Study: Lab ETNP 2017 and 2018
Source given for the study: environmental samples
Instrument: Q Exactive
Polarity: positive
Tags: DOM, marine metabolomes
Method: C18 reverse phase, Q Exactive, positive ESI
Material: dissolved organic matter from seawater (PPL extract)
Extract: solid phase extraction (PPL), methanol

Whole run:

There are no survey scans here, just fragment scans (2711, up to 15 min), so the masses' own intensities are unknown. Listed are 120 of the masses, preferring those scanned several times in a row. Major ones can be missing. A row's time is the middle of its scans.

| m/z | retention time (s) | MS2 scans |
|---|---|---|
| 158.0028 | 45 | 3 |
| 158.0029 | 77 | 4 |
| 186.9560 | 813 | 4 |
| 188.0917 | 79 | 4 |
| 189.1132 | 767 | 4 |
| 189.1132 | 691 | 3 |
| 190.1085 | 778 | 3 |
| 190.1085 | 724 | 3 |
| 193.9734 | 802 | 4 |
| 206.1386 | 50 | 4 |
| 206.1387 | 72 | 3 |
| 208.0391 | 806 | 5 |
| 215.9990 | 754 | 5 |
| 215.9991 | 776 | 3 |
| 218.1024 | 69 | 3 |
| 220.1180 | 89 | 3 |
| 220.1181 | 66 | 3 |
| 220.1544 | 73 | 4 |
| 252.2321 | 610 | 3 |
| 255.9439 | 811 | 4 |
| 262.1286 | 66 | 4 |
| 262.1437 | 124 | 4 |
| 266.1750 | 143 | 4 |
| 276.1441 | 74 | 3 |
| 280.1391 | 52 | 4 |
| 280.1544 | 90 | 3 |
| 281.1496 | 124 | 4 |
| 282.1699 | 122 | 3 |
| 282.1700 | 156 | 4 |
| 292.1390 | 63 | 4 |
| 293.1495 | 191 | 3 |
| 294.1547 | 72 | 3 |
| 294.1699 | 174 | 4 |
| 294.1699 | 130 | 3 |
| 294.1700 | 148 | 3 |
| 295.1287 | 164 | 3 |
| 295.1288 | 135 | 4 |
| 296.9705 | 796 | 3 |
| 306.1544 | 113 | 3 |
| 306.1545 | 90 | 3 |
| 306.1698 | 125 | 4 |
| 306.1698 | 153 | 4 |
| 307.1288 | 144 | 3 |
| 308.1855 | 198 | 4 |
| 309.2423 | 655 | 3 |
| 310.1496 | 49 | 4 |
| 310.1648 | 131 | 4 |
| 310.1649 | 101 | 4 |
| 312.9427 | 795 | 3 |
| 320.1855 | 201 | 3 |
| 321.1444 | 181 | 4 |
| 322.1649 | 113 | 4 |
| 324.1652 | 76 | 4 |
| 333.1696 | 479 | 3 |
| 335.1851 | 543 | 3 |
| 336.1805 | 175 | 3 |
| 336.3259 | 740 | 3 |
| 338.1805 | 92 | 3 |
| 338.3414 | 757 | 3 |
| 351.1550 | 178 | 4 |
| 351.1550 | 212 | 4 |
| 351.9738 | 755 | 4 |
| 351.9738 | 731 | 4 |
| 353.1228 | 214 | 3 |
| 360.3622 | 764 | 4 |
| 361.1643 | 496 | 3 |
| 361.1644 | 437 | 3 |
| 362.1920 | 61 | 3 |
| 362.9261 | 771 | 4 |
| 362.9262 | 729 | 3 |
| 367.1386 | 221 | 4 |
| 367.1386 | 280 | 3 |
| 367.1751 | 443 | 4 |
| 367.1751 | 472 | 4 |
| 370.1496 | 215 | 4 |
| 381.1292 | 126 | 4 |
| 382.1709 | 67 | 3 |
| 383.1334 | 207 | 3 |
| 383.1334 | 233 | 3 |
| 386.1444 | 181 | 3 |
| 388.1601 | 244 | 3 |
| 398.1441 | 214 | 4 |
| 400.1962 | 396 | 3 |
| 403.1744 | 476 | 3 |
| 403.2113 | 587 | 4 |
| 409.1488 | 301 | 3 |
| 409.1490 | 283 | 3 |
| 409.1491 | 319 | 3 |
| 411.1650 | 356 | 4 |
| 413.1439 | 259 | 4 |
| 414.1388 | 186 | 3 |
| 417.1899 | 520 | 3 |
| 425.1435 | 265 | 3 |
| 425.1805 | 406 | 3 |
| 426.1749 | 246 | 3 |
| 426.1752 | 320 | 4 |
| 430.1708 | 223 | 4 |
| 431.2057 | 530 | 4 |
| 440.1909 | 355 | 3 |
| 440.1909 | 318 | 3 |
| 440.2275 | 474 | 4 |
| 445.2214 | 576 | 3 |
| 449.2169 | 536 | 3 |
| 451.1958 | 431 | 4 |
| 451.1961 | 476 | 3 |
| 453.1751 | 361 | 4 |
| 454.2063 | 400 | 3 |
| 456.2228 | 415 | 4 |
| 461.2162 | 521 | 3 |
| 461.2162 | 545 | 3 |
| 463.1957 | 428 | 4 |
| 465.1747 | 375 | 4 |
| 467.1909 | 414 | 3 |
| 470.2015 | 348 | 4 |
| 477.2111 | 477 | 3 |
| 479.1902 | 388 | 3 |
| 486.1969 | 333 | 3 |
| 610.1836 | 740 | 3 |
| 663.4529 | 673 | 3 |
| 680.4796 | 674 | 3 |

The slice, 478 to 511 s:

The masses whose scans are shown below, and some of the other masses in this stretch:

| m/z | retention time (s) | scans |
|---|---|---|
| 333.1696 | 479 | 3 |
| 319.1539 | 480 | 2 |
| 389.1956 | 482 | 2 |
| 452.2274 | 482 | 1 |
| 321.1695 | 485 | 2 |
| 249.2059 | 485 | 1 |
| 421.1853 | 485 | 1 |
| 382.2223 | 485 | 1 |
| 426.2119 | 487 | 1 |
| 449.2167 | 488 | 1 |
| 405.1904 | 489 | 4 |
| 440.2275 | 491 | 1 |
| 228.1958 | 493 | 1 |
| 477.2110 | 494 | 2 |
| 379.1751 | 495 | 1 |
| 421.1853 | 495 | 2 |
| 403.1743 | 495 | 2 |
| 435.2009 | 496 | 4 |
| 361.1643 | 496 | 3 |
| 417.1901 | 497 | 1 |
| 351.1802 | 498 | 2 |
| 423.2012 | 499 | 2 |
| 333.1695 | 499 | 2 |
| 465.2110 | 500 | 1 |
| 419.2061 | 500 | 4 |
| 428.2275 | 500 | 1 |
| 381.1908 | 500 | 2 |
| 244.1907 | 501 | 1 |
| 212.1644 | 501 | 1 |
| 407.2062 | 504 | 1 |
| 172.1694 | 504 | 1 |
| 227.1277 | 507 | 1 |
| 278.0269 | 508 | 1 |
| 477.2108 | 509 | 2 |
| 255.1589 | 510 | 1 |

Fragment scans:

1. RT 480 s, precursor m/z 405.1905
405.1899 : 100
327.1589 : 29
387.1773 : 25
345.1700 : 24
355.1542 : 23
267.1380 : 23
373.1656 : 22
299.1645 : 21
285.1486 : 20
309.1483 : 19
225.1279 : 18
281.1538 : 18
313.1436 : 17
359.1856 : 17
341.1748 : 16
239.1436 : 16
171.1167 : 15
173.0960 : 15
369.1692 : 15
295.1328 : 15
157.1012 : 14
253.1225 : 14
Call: C22H29O7+; most likely C22H28O7 as [M+H]+. No structure assigned. Confidence 0.85.
Peak formulas, by exact mass: 405.1899 C22H29O7+ precursor; 373.1656 C21H25O6+ loss of CH4O; 369.1692 C22H25O5+ loss of 2 H2O; 359.1856 C21H27O5+ loss of CH2O2; 355.1542 C21H23O5+; 345.1700 C20H25O5+ loss of C2H4O2; 341.1748 C21H25O4+ loss of CH2O2 + H2O; 327.1589 C20H23O4+ loss of C2H6O3; 313.1436 C19H21O4+ loss of C3H8O3; 309.1483 C20H21O3+; 299.1645 C19H23O3+ loss of C3H6O4; 295.1328 C19H19O3+; 285.1486 C18H21O3+ loss of C4H8O4; 281.1538 C19H21O2+ loss of C3H8O5; 267.1380 C18H19O2+ loss of C4H10O5; 253.1225 C17H17O2+ loss of C5H12O5; 239.1436 C17H19O+ loss of C5H10O6; 225.1279 C16H17O+ loss of C6H12O6; 173.0960 C12H13O+; 171.1167 C13H15+; 157.1012 C12H13+

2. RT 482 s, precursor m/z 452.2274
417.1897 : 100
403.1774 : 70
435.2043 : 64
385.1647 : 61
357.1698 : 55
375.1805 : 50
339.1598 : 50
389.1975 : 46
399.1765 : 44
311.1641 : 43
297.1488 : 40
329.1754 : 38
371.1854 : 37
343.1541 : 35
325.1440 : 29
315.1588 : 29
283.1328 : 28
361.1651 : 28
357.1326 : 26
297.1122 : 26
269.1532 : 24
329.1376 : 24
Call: C23H34NO8+; most likely C23H30O8 as [M+NH4]+. No structure assigned. Confidence 0.97. Class: Prenol lipids.
Peak formulas, by exact mass: 417.1897 C23H29O7+ loss of H2O + NH3; 385.1647 C22H25O6+; 375.1805 C21H27O6+ loss of C2H7NO2; 371.1854 C22H27O5+; 361.1651 C20H25O6+ loss of C3H9NO2; 357.1698 C21H25O5+; 357.1326 C20H21O6+; 343.1541 C20H23O5+; 339.1598 C21H23O4+; 329.1754 C20H25O4+ loss of C3H9NO4; 325.1440 C20H21O4+; 315.1588 C19H23O4+ loss of C4H11NO4; 311.1641 C20H23O3+; 269.1532 C18H21O2+ loss of C5H13NO6

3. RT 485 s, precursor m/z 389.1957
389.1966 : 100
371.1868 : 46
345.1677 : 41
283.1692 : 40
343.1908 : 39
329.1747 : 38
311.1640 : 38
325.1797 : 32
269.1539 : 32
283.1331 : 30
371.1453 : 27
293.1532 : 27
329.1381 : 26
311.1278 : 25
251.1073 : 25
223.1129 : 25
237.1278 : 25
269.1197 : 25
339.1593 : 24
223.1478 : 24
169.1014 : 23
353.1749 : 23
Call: Ion formula C22H29O6+; adduct and structure open. Confidence 1.00.
Ranked candidates for C22H28O6 [M+H]+: Quassin, COC1=CC(C)C2CC3OC(=O)CC4C(C)=C(OC)C(=O)C(C2(C)C1=O)C34C (45%); COC1=CC(C)C2CC3OC(=O)C=C4C(C)C5OCOC5C(C43C)C2(C)C1=O (3%); other (52%)
Peak formulas, by exact mass: 389.1966 C22H29O6+ precursor; 353.1749 C22H25O4+ loss of 2 H2O; 343.1908 C21H27O4+ loss of CH2O2; 339.1593 C21H23O4+; 329.1747 C20H25O4+ loss of C2H4O2; 329.1381 C19H21O5+ loss of C3H8O; 325.1797 C21H25O3+ loss of CH2O2 + H2O; 311.1640 C20H23O3+ loss of C2H6O3; 311.1278 C19H19O4+; 293.1532 C20H21O2+; 283.1692 C19H23O2+ loss of C3H6O4; 283.1331 C18H19O3+ loss of C4H10O3; 269.1539 C18H21O2+ loss of C4H8O4; 237.1278 C17H17O+ loss of C5H12O5; 223.1478 C17H19+ loss of C5H10O6; 169.1014 C13H13+

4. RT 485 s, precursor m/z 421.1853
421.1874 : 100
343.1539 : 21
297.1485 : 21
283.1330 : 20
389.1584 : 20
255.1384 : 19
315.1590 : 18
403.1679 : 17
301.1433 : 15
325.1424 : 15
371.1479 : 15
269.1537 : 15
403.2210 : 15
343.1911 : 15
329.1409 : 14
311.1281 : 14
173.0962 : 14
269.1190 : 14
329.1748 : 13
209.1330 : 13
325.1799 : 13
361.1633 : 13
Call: C22H29O8+; most likely C22H28O8 as [M+H]+. No structure assigned. Confidence 0.86.
Peak formulas, by exact mass: 421.1874 C22H29O8+ precursor; 389.1584 C21H25O7+ loss of CH4O; 371.1479 C21H23O6+; 343.1911 C21H27O4+ loss of CH2O4; 343.1539 C20H23O5+ loss of C2H6O3; 329.1748 C20H25O4+ loss of C2H4O4; 325.1799 C21H25O3+ loss of CH4O5; 325.1424 C20H21O4+; 315.1590 C19H23O4+ loss of C3H6O4; 311.1281 C19H19O4+; 301.1433 C18H21O4+ loss of C4H8O4; 297.1485 C19H21O3+ loss of C3H8O5; 283.1330 C18H19O3+ loss of C4H10O5; 269.1537 C18H21O2+ loss of C4H8O6; 255.1384 C17H19O2+ loss of C5H10O6; 209.1330 C16H17+; 173.0962 C12H13O+

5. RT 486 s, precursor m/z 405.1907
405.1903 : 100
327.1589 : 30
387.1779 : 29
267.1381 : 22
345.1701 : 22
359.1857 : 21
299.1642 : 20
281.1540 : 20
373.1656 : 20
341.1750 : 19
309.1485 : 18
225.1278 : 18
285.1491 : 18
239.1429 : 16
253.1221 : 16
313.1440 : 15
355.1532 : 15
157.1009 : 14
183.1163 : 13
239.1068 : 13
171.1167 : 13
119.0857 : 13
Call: C22H29O7+; most likely C22H28O7 as [M+H]+. No structure assigned. Confidence 0.85.
Peak formulas, by exact mass: 405.1903 C22H29O7+ precursor; 373.1656 C21H25O6+ loss of CH4O; 359.1857 C21H27O5+ loss of CH2O2; 355.1532 C21H23O5+; 345.1701 C20H25O5+ loss of C2H4O2; 341.1750 C21H25O4+ loss of CH2O2 + H2O; 327.1589 C20H23O4+ loss of C2H6O3; 313.1440 C19H21O4+ loss of C3H8O3; 309.1485 C20H21O3+; 299.1642 C19H23O3+ loss of C3H6O4; 285.1491 C18H21O3+ loss of C4H8O4; 281.1540 C19H21O2+ loss of C3H8O5; 267.1381 C18H19O2+ loss of C4H10O5; 253.1221 C17H17O2+ loss of C5H12O5; 239.1429 C17H19O+ loss of C5H10O6; 239.1068 C16H15O2+ loss of C6H14O5; 225.1278 C16H17O+ loss of C6H12O6; 183.1163 C14H15+; 171.1167 C13H15+; 157.1009 C12H13+; 119.0857 C9H11+

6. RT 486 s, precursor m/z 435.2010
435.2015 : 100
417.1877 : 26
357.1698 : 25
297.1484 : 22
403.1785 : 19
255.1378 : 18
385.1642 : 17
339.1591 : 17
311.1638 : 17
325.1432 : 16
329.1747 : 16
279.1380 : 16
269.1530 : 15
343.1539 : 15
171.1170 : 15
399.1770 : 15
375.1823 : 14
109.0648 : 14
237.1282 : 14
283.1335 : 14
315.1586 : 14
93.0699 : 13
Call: C23H31O8+; most likely C23H30O8 as [M+H]+. No structure assigned. Confidence 0.94. Class: Prenol lipids.
Peak formulas, by exact mass: 435.2015 C23H31O8+ precursor; 385.1642 C22H25O6+; 357.1698 C21H25O5+ loss of C2H6O3; 343.1539 C20H23O5+ loss of C3H8O3; 339.1591 C21H23O4+; 329.1747 C20H25O4+ loss of C3H6O4; 325.1432 C20H21O4+; 315.1586 C19H23O4+ loss of C4H8O4; 311.1638 C20H23O3+ loss of C3H8O5; 297.1484 C19H21O3+ loss of C4H10O5; 283.1335 C18H19O3+ loss of C5H12O5; 269.1530 C18H21O2+ loss of C5H10O6; 255.1378 C17H19O2+ loss of C6H12O6; 237.1282 C17H17O+ loss of C6H14O7; 171.1170 C13H15+; 109.0648 C7H9O+; 93.0699 C7H9+

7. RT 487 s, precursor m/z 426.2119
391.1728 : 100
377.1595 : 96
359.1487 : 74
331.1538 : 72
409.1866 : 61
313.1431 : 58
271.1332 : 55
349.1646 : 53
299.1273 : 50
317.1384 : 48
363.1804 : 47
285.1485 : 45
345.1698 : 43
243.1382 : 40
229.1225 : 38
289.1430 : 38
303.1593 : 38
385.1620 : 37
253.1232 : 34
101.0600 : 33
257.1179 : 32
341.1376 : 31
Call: C21H32NO8+; most likely C21H28O8 as [M+NH4]+. No structure assigned. Confidence 0.94.
Peak formulas, by exact mass: 409.1866 C21H29O8+ loss of NH3; 377.1595 C20H25O7+; 363.1804 C20H27O6+ loss of CH5NO2; 359.1487 C20H23O6+; 349.1646 C19H25O6+ loss of C2H7NO2; 345.1698 C20H25O5+; 341.1376 C20H21O5+; 331.1538 C19H23O5+; 317.1384 C18H21O5+; 313.1431 C19H21O4+; 303.1593 C18H23O4+ loss of C3H9NO4; 299.1273 C18H19O4+; 289.1430 C17H21O4+ loss of C4H11NO4; 285.1485 C18H21O3+; 243.1382 C16H19O2+ loss of C5H13NO6; 229.1225 C15H17O2+ loss of C6H15NO6; 101.0600 C5H9O2+

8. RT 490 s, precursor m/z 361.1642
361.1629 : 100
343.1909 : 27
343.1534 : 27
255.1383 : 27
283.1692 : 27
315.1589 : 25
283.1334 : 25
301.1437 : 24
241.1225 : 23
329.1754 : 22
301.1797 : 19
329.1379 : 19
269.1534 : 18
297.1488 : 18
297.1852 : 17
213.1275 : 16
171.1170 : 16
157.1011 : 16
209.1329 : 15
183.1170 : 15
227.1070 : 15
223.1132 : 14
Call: C20H25O6+; most likely C20H24O6 as [M+H]+. No structure assigned. Confidence 0.71.
Peak formulas, by exact mass: 361.1629 C20H25O6+ precursor; 343.1534 C20H23O5+ loss of H2O; 329.1379 C19H21O5+ loss of CH4O; 315.1589 C19H23O4+ loss of CH2O2; 301.1437 C18H21O4+ loss of C2H4O2; 297.1488 C19H21O3+ loss of CH2O2 + H2O; 283.1692 C19H23O2+ loss of CH2O4; 283.1334 C18H19O3+ loss of C2H6O3; 269.1534 C18H21O2+ loss of C2H4O4; 255.1383 C17H19O2+ loss of C3H6O4; 241.1225 C16H17O2+ loss of C4H8O4; 227.1070 C15H15O2+ loss of C5H10O4; 213.1275 C15H17O+ loss of C5H8O5; 209.1329 C16H17+ loss of C4H8O6; 183.1170 C14H15+ loss of C6H10O6; 171.1170 C13H15+ loss of C7H10O6; 157.1011 C12H13+

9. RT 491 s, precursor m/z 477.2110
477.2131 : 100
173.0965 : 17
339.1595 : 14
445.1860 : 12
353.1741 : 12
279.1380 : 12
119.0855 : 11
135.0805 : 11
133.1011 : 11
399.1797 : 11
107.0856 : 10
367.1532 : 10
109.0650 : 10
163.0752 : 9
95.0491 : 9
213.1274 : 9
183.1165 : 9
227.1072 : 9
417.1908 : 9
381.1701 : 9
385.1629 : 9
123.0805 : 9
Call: Tentative composition C25H33O9+. Confidence 0.87.
Peak formulas, by exact mass: 477.2131 C25H33O9+ precursor; 445.1860 C24H29O8+ loss of CH4O; 417.1908 C23H29O7+ loss of C2H4O2; 399.1797 C23H27O6+ loss of C2H6O3; 381.1701 C23H25O5+; 367.1532 C22H23O5+; 353.1741 C22H25O4+ loss of C3H8O5; 339.1595 C21H23O4+ loss of C4H10O5; 279.1380 C19H19O2+ loss of C6H14O7; 227.1072 C15H15O2+; 213.1274 C15H17O+; 183.1165 C14H15+; 173.0965 C12H13O+; 163.0752 C10H11O2+; 135.0805 C9H11O+; 133.1011 C10H13+; 123.0805 C8H11O+; 119.0855 C9H11+; 109.0650 C7H9O+; 107.0856 C8H11+; 95.0491 C6H7O+

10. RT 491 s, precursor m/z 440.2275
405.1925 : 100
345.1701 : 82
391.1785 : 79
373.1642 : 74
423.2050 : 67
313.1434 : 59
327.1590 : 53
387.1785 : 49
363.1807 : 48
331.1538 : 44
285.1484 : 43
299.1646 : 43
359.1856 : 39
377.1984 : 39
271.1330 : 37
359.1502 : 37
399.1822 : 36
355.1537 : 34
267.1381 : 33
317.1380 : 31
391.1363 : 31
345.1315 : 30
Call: C22H34NO8+; most likely C22H30O8 as [M+NH4]+. No structure assigned. Confidence 0.96.
Peak formulas, by exact mass: 373.1642 C21H25O6+; 363.1807 C20H27O6+ loss of C2H7NO2; 359.1856 C21H27O5+; 355.1537 C21H23O5+; 345.1701 C20H25O5+; 331.1538 C19H23O5+; 327.1590 C20H23O4+; 313.1434 C19H21O4+; 299.1646 C19H23O3+

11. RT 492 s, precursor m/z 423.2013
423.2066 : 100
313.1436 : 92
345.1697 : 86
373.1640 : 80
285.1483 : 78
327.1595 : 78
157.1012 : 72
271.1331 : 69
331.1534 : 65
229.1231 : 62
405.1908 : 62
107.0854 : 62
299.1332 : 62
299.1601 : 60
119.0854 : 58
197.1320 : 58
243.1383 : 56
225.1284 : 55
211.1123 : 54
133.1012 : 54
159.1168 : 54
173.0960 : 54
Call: C22H31O8+; most likely C22H30O8 as [M+H]+. No structure assigned. Confidence 0.88.
Peak formulas, by exact mass: 405.1908 C22H29O7+ loss of H2O; 373.1640 C21H25O6+; 345.1697 C20H25O5+ loss of C2H6O3; 331.1534 C19H23O5+ loss of C3H8O3; 327.1595 C20H23O4+; 313.1436 C19H21O4+; 285.1483 C18H21O3+ loss of C4H10O5; 271.1331 C17H19O3+ loss of C5H12O5; 243.1383 C16H19O2+ loss of C6H12O6; 229.1231 C15H17O2+ loss of C7H14O6; 225.1284 C16H17O+ loss of C6H14O7; 211.1123 C15H15O+; 197.1320 C15H17+; 173.0960 C12H13O+; 159.1168 C12H15+; 157.1012 C12H13+; 133.1012 C10H13+; 119.0854 C9H11+; 107.0854 C8H11+

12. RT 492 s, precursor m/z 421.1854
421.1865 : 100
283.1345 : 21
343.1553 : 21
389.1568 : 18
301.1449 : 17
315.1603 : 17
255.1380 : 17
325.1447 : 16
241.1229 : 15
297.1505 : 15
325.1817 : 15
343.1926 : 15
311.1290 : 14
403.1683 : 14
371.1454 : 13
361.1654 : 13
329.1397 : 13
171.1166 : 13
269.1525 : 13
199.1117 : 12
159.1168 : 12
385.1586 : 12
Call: C22H29O8+; most likely C22H28O8 as [M+H]+. No structure assigned.

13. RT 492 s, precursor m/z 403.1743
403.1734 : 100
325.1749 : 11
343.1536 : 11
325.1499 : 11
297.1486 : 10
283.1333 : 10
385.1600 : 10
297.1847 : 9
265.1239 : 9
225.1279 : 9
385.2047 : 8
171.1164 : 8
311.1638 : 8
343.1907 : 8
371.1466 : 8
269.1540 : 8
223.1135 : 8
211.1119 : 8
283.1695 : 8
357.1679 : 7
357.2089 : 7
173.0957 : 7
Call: Tentative composition C22H27O7+. Confidence 0.78.
Peak formulas, by exact mass: 403.1734 C22H27O7+ precursor; 343.1536 C20H23O5+ loss of C2H4O2; 311.1638 C20H23O3+ loss of C2H4O4; 297.1847 C20H25O2+ loss of C2H2O5; 297.1486 C19H21O3+ loss of C3H6O4; 283.1695 C19H23O2+ loss of C3H4O5; 283.1333 C18H19O3+ loss of C4H8O4; 269.1540 C18H21O2+ loss of C4H6O5; 225.1279 C16H17O+ loss of C6H10O6; 211.1119 C15H15O+ loss of C7H12O6; 173.0957 C12H13O+; 171.1164 C13H15+

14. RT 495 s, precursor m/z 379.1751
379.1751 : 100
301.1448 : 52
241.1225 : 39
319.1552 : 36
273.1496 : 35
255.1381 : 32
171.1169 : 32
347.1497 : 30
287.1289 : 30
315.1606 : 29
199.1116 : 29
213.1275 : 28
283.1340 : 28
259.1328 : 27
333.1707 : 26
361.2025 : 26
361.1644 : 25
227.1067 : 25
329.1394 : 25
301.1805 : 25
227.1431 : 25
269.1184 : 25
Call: C20H27O7+; most likely C20H26O7 as [M+H]+. No structure assigned. Confidence 0.90.
Peak formulas, by exact mass: 379.1751 C20H27O7+ precursor; 361.1644 C20H25O6+ loss of H2O; 347.1497 C19H23O6+ loss of CH4O; 329.1394 C19H21O5+; 301.1805 C19H25O3+ loss of CH2O4; 259.1328 C16H19O3+ loss of C4H8O4; 255.1381 C17H19O2+ loss of C3H8O5; 241.1225 C16H17O2+ loss of C4H10O5; 227.1431 C16H19O+ loss of C4H8O6; 227.1067 C15H15O2+ loss of C5H12O5; 213.1275 C15H17O+ loss of C5H10O6; 199.1116 C14H15O+ loss of C6H12O6; 171.1169 C13H15+

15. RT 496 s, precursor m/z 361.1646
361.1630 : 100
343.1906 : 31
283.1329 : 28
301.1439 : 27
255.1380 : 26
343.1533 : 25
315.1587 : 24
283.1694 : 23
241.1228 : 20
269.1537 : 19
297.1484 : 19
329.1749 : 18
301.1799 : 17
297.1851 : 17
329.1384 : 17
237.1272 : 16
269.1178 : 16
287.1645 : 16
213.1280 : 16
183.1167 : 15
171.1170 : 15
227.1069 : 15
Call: C20H25O6+; most likely C20H24O6 as [M+H]+. No structure assigned. Confidence 0.72.
Peak formulas, by exact mass: 361.1630 C20H25O6+ precursor; 343.1533 C20H23O5+ loss of H2O; 329.1384 C19H21O5+ loss of CH4O; 315.1587 C19H23O4+ loss of CH2O2; 301.1439 C18H21O4+ loss of C2H4O2; 297.1484 C19H21O3+ loss of CH2O2 + H2O; 287.1645 C18H23O3+ loss of C2H2O3; 283.1694 C19H23O2+ loss of CH2O4; 283.1329 C18H19O3+ loss of C2H6O3; 269.1537 C18H21O2+ loss of C2H4O4; 269.1178 C17H17O3+ loss of C3H8O3; 255.1380 C17H19O2+ loss of C3H6O4; 241.1228 C16H17O2+ loss of C4H8O4; 237.1272 C17H17O+ loss of C3H8O5; 227.1069 C15H15O2+ loss of C5H10O4; 213.1280 C15H17O+ loss of C5H8O5; 183.1167 C14H15+ loss of C6H10O6; 171.1170 C13H15+ loss of C7H10O6

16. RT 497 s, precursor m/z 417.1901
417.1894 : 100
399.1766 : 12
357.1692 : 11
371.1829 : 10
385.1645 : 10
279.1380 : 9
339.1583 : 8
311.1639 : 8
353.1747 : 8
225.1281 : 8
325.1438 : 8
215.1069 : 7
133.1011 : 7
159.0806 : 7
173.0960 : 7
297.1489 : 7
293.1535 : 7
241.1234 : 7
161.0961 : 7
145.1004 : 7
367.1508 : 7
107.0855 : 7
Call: Tentative composition C23H29O7+. Confidence 0.81.
Peak formulas, by exact mass: 417.1894 C23H29O7+ precursor; 385.1645 C22H25O6+ loss of CH4O; 357.1692 C21H25O5+ loss of C2H4O2; 353.1747 C22H25O4+ loss of CH2O2 + H2O; 339.1583 C21H23O4+ loss of C2H6O3; 325.1438 C20H21O4+ loss of C3H8O3; 311.1639 C20H23O3+ loss of C3H6O4; 297.1489 C19H21O3+ loss of C4H8O4; 293.1535 C20H21O2+ loss of C3H8O5; 279.1380 C19H19O2+ loss of C4H10O5; 225.1281 C16H17O+ loss of C7H12O6; 215.1069 C14H15O2+; 173.0960 C12H13O+; 161.0961 C11H13O+; 159.0806 C11H11O+; 145.1004 C11H13+; 133.1011 C10H13+; 107.0855 C8H11+

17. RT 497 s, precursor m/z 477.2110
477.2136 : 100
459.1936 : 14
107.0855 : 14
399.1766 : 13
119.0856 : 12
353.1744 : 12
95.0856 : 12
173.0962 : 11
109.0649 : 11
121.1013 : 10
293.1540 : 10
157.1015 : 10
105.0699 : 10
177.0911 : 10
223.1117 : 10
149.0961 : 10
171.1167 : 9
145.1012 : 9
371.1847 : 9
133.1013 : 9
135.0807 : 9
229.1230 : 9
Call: Tentative composition C25H33O9+. A better scan would help confirm this. Confidence 0.84.
Peak formulas, by exact mass: 477.2136 C25H33O9+ precursor; 371.1847 C22H27O5+ loss of C3H6O4; 353.1744 C22H25O4+ loss of C3H8O5; 293.1540 C20H21O2+ loss of C5H12O7; 229.1230 C15H17O2+; 223.1117 C16H15O+; 177.0911 C11H13O2+; 173.0962 C12H13O+; 171.1167 C13H15+; 157.1015 C12H13+; 149.0961 C10H13O+; 145.1012 C11H13+; 135.0807 C9H11O+; 133.1013 C10H13+; 121.1013 C9H13+; 119.0856 C9H11+; 109.0649 C7H9O+; 107.0855 C8H11+; 105.0699 C8H9+; 95.0856 C7H11+

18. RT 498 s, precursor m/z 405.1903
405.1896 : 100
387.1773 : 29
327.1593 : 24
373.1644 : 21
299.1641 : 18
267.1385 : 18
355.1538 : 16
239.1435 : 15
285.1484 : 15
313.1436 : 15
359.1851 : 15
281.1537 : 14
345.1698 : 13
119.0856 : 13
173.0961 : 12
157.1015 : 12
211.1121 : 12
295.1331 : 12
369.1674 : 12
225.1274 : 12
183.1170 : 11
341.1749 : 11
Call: Ion formula C22H29O7+; adduct and structure open. Confidence 1.00.
Peak formulas, by exact mass: 405.1896 C22H29O7+ precursor; 373.1644 C21H25O6+ loss of CH4O; 359.1851 C21H27O5+ loss of CH2O2; 355.1538 C21H23O5+; 345.1698 C20H25O5+ loss of C2H4O2; 341.1749 C21H25O4+ loss of CH2O2 + H2O; 327.1593 C20H23O4+ loss of C2H6O3; 313.1436 C19H21O4+ loss of C3H8O3; 299.1641 C19H23O3+ loss of C3H6O4; 295.1331 C19H19O3+; 285.1484 C18H21O3+ loss of C4H8O4; 281.1537 C19H21O2+ loss of C3H8O5; 267.1385 C18H19O2+ loss of C4H10O5; 239.1435 C17H19O+ loss of C5H10O6; 225.1274 C16H17O+ loss of C6H12O6; 211.1121 C15H15O+ loss of C7H14O6; 183.1170 C14H15+; 173.0961 C12H13O+; 157.1015 C12H13+; 119.0856 C9H11+

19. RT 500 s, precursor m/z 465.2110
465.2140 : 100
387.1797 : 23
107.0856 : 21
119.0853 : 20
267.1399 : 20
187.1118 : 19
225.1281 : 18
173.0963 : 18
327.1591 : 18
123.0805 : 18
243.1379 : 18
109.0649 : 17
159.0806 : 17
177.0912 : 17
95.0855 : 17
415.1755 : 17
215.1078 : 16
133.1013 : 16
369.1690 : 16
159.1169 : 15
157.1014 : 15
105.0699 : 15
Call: Tentative composition C24H33O9+. Confidence 0.81.
Peak formulas, by exact mass: 465.2140 C24H33O9+ precursor; 415.1755 C23H27O7+; 387.1797 C22H27O6+ loss of C2H6O3; 369.1690 C22H25O5+; 327.1591 C20H23O4+ loss of C4H10O5; 243.1379 C16H19O2+; 225.1281 C16H17O+; 187.1118 C13H15O+; 177.0912 C11H13O2+; 173.0963 C12H13O+; 159.1169 C12H15+; 159.0806 C11H11O+; 157.1014 C12H13+; 133.1013 C10H13+; 123.0805 C8H11O+; 119.0853 C9H11+; 109.0649 C7H9O+; 107.0856 C8H11+; 105.0699 C8H9+; 95.0855 C7H11+

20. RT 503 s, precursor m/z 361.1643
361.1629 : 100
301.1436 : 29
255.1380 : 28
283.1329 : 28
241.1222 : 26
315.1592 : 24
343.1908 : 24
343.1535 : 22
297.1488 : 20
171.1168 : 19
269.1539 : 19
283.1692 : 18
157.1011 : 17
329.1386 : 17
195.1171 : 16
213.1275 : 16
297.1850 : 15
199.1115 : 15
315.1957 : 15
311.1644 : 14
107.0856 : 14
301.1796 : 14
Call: Ion formula C20H25O6+; adduct and structure open. Confidence 1.00.
Peak formulas, by exact mass: 361.1629 C20H25O6+ precursor; 343.1535 C20H23O5+ loss of H2O; 329.1386 C19H21O5+ loss of CH4O; 315.1592 C19H23O4+ loss of CH2O2; 301.1436 C18H21O4+ loss of C2H4O2; 297.1488 C19H21O3+ loss of CH2O2 + H2O; 283.1692 C19H23O2+ loss of CH2O4; 283.1329 C18H19O3+ loss of C2H6O3; 269.1539 C18H21O2+ loss of C2H4O4; 255.1380 C17H19O2+ loss of C3H6O4; 241.1222 C16H17O2+ loss of C4H8O4; 213.1275 C15H17O+ loss of C5H8O5; 199.1115 C14H15O+ loss of C6H10O5; 195.1171 C15H15+ loss of C5H10O6; 171.1168 C13H15+ loss of C7H10O6; 157.1011 C12H13+; 107.0856 C8H11+

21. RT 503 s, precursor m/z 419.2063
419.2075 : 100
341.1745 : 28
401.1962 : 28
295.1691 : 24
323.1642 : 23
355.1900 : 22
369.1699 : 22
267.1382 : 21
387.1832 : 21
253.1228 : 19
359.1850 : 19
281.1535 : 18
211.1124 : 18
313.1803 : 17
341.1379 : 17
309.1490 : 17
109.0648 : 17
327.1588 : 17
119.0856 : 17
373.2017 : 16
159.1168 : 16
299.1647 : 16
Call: Ion formula C23H31O7+; adduct and structure open. Confidence 0.99.
Peak formulas, by exact mass: 419.2075 C23H31O7+ precursor; 401.1962 C23H29O6+ loss of H2O; 373.2017 C22H29O5+ loss of CH2O2; 369.1699 C22H25O5+; 359.1850 C21H27O5+ loss of C2H4O2; 355.1900 C22H27O4+ loss of CH2O2 + H2O; 341.1745 C21H25O4+ loss of C2H6O3; 341.1379 C20H21O5+; 327.1588 C20H23O4+ loss of C3H8O3; 323.1642 C21H23O3+; 313.1803 C20H25O3+ loss of C3H6O4; 309.1490 C20H21O3+; 299.1647 C19H23O3+ loss of C4H8O4; 295.1691 C20H23O2+ loss of C3H8O5; 281.1535 C19H21O2+ loss of C4H10O5; 267.1382 C18H19O2+ loss of C5H12O5; 253.1228 C17H17O2+ loss of C6H14O5; 211.1124 C15H15O+; 159.1168 C12H15+; 119.0856 C9H11+; 109.0648 C7H9O+

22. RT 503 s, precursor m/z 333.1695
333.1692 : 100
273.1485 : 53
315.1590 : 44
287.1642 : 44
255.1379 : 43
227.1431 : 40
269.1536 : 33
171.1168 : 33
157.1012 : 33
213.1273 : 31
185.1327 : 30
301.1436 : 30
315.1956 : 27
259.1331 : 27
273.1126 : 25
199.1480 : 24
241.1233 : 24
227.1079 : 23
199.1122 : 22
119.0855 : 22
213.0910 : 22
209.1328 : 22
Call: Ion formula C19H25O5+; adduct and structure open. Confidence 1.00.
Peak formulas, by exact mass: 333.1692 C19H25O5+ precursor; 315.1590 C19H23O4+ loss of H2O; 301.1436 C18H21O4+ loss of CH4O; 287.1642 C18H23O3+ loss of CH2O2; 273.1485 C17H21O3+ loss of C2H4O2; 273.1126 C16H17O4+ loss of C3H8O; 269.1536 C18H21O2+ loss of CH2O2 + H2O; 259.1331 C16H19O3+ loss of C3H6O2; 255.1379 C17H19O2+ loss of C2H6O3; 227.1431 C16H19O+ loss of C3H6O4; 213.1273 C15H17O+ loss of C4H8O4; 213.0910 C14H13O2+ loss of C5H12O3; 209.1328 C16H17+ loss of C3H8O5; 199.1480 C15H19+ loss of C4H6O5; 199.1122 C14H15O+ loss of C5H10O4; 185.1327 C14H17+ loss of C5H8O5; 171.1168 C13H15+ loss of C6H10O5; 157.1012 C12H13+ loss of C7H12O5; 119.0855 C9H11+

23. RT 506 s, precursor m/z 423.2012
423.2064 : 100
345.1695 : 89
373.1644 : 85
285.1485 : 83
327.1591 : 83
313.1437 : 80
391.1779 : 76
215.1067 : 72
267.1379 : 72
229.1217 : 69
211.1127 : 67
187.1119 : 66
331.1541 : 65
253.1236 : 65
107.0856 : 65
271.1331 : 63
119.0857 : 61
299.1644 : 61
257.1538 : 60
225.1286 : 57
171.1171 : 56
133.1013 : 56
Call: C22H31O8+; most likely C22H30O8 as [M+H]+. No structure assigned. Confidence 0.92.
Peak formulas, by exact mass: 373.1644 C21H25O6+; 345.1695 C20H25O5+ loss of C2H6O3; 331.1541 C19H23O5+ loss of C3H8O3; 327.1591 C20H23O4+; 313.1437 C19H21O4+; 299.1644 C19H23O3+ loss of C3H8O5; 285.1485 C18H21O3+ loss of C4H10O5; 271.1331 C17H19O3+ loss of C5H12O5; 257.1538 C17H21O2+ loss of C5H10O6; 229.1217 C15H17O2+ loss of C7H14O6; 215.1067 C14H15O2+; 211.1127 C15H15O+; 187.1119 C13H15O+; 171.1171 C13H15+; 133.1013 C10H13+; 119.0857 C9H11+; 107.0856 C8H11+

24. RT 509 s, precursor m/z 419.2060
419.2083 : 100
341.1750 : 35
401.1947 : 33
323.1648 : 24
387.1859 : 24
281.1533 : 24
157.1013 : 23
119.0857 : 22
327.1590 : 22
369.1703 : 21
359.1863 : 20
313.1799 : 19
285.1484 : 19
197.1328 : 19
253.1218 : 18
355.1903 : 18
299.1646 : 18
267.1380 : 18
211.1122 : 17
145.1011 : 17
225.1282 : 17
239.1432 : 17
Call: Ion formula C23H31O7+; adduct and structure open. Confidence 1.00.
Peak formulas, by exact mass: 419.2083 C23H31O7+ precursor; 401.1947 C23H29O6+ loss of H2O; 369.1703 C22H25O5+; 359.1863 C21H27O5+ loss of C2H4O2; 355.1903 C22H27O4+ loss of CH2O2 + H2O; 341.1750 C21H25O4+ loss of C2H6O3; 327.1590 C20H23O4+ loss of C3H8O3; 323.1648 C21H23O3+; 313.1799 C20H25O3+ loss of C3H6O4; 299.1646 C19H23O3+ loss of C4H8O4; 285.1484 C18H21O3+ loss of C5H10O4; 281.1533 C19H21O2+ loss of C4H10O5; 267.1380 C18H19O2+ loss of C5H12O5; 253.1218 C17H17O2+ loss of C6H14O5; 239.1432 C17H19O+ loss of C6H12O6; 225.1282 C16H17O+ loss of C7H14O6; 211.1122 C15H15O+; 197.1328 C15H17+; 157.1013 C12H13+; 145.1011 C11H13+; 119.0857 C9H11+

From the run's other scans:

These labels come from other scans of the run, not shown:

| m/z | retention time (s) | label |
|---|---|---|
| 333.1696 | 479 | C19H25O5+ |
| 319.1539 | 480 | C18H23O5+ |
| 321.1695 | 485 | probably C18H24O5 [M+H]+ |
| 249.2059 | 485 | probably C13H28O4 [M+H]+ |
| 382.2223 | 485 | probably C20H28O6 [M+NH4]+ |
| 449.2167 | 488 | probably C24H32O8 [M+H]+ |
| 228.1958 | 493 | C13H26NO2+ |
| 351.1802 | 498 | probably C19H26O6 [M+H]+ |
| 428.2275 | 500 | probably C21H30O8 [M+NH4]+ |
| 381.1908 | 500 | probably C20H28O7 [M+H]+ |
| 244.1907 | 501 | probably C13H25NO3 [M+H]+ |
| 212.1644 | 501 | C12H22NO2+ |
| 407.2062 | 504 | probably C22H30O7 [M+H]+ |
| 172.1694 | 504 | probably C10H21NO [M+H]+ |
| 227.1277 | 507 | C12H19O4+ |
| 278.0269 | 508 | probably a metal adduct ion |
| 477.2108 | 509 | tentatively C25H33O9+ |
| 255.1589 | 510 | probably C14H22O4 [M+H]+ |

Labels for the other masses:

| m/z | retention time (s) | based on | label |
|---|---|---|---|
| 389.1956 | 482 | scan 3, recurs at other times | C22H29O6+ (perhaps background, or a peak's tail) |
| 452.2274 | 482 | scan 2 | probably C23H30O8 [M+NH4]+ |
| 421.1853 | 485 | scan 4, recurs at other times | probably C22H28O8 [M+H]+ (perhaps background, or a peak's tail) |
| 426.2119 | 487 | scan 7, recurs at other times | probably C21H28O8 [M+NH4]+ (perhaps background, or a peak's tail) |
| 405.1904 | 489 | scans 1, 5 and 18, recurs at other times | probably C22H28O7 [M+H]+ (perhaps background, or a peak's tail) |
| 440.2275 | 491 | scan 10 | probably C22H30O8 [M+NH4]+ |
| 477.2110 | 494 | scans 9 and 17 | tentatively C25H33O9+ |
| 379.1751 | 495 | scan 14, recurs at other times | probably C20H26O7 [M+H]+ (perhaps background, or a peak's tail) |
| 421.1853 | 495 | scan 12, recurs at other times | probably C22H28O8 [M+H]+ (perhaps background, or a peak's tail) |
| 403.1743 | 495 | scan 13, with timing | tentatively C22H27O7+, though it may just be [M+Na]+ of the molecule that gives 381.1908 (C20H28O7) |
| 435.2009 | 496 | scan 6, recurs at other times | probably C23H30O8 [M+H]+ (perhaps background, or a peak's tail) |
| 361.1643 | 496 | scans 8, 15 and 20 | probably C20H24O6 [M+H]+ |
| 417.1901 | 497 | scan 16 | tentatively C23H29O7+ |
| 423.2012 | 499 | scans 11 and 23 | probably C22H30O8 [M+H]+ |
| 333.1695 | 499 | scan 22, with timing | probably [M+H-H2O]+ of the molecule that gives 351.1802 (C19H26O6) |
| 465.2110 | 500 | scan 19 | tentatively C24H33O9+ |
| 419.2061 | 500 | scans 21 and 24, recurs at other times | C23H31O7+ (perhaps background, or a peak's tail) |

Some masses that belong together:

- At 498 s, 2 masses probably come from one molecule, C19H26O6: 351.1802 [M+H]+ and 333.1695 [M+H-H2O]+.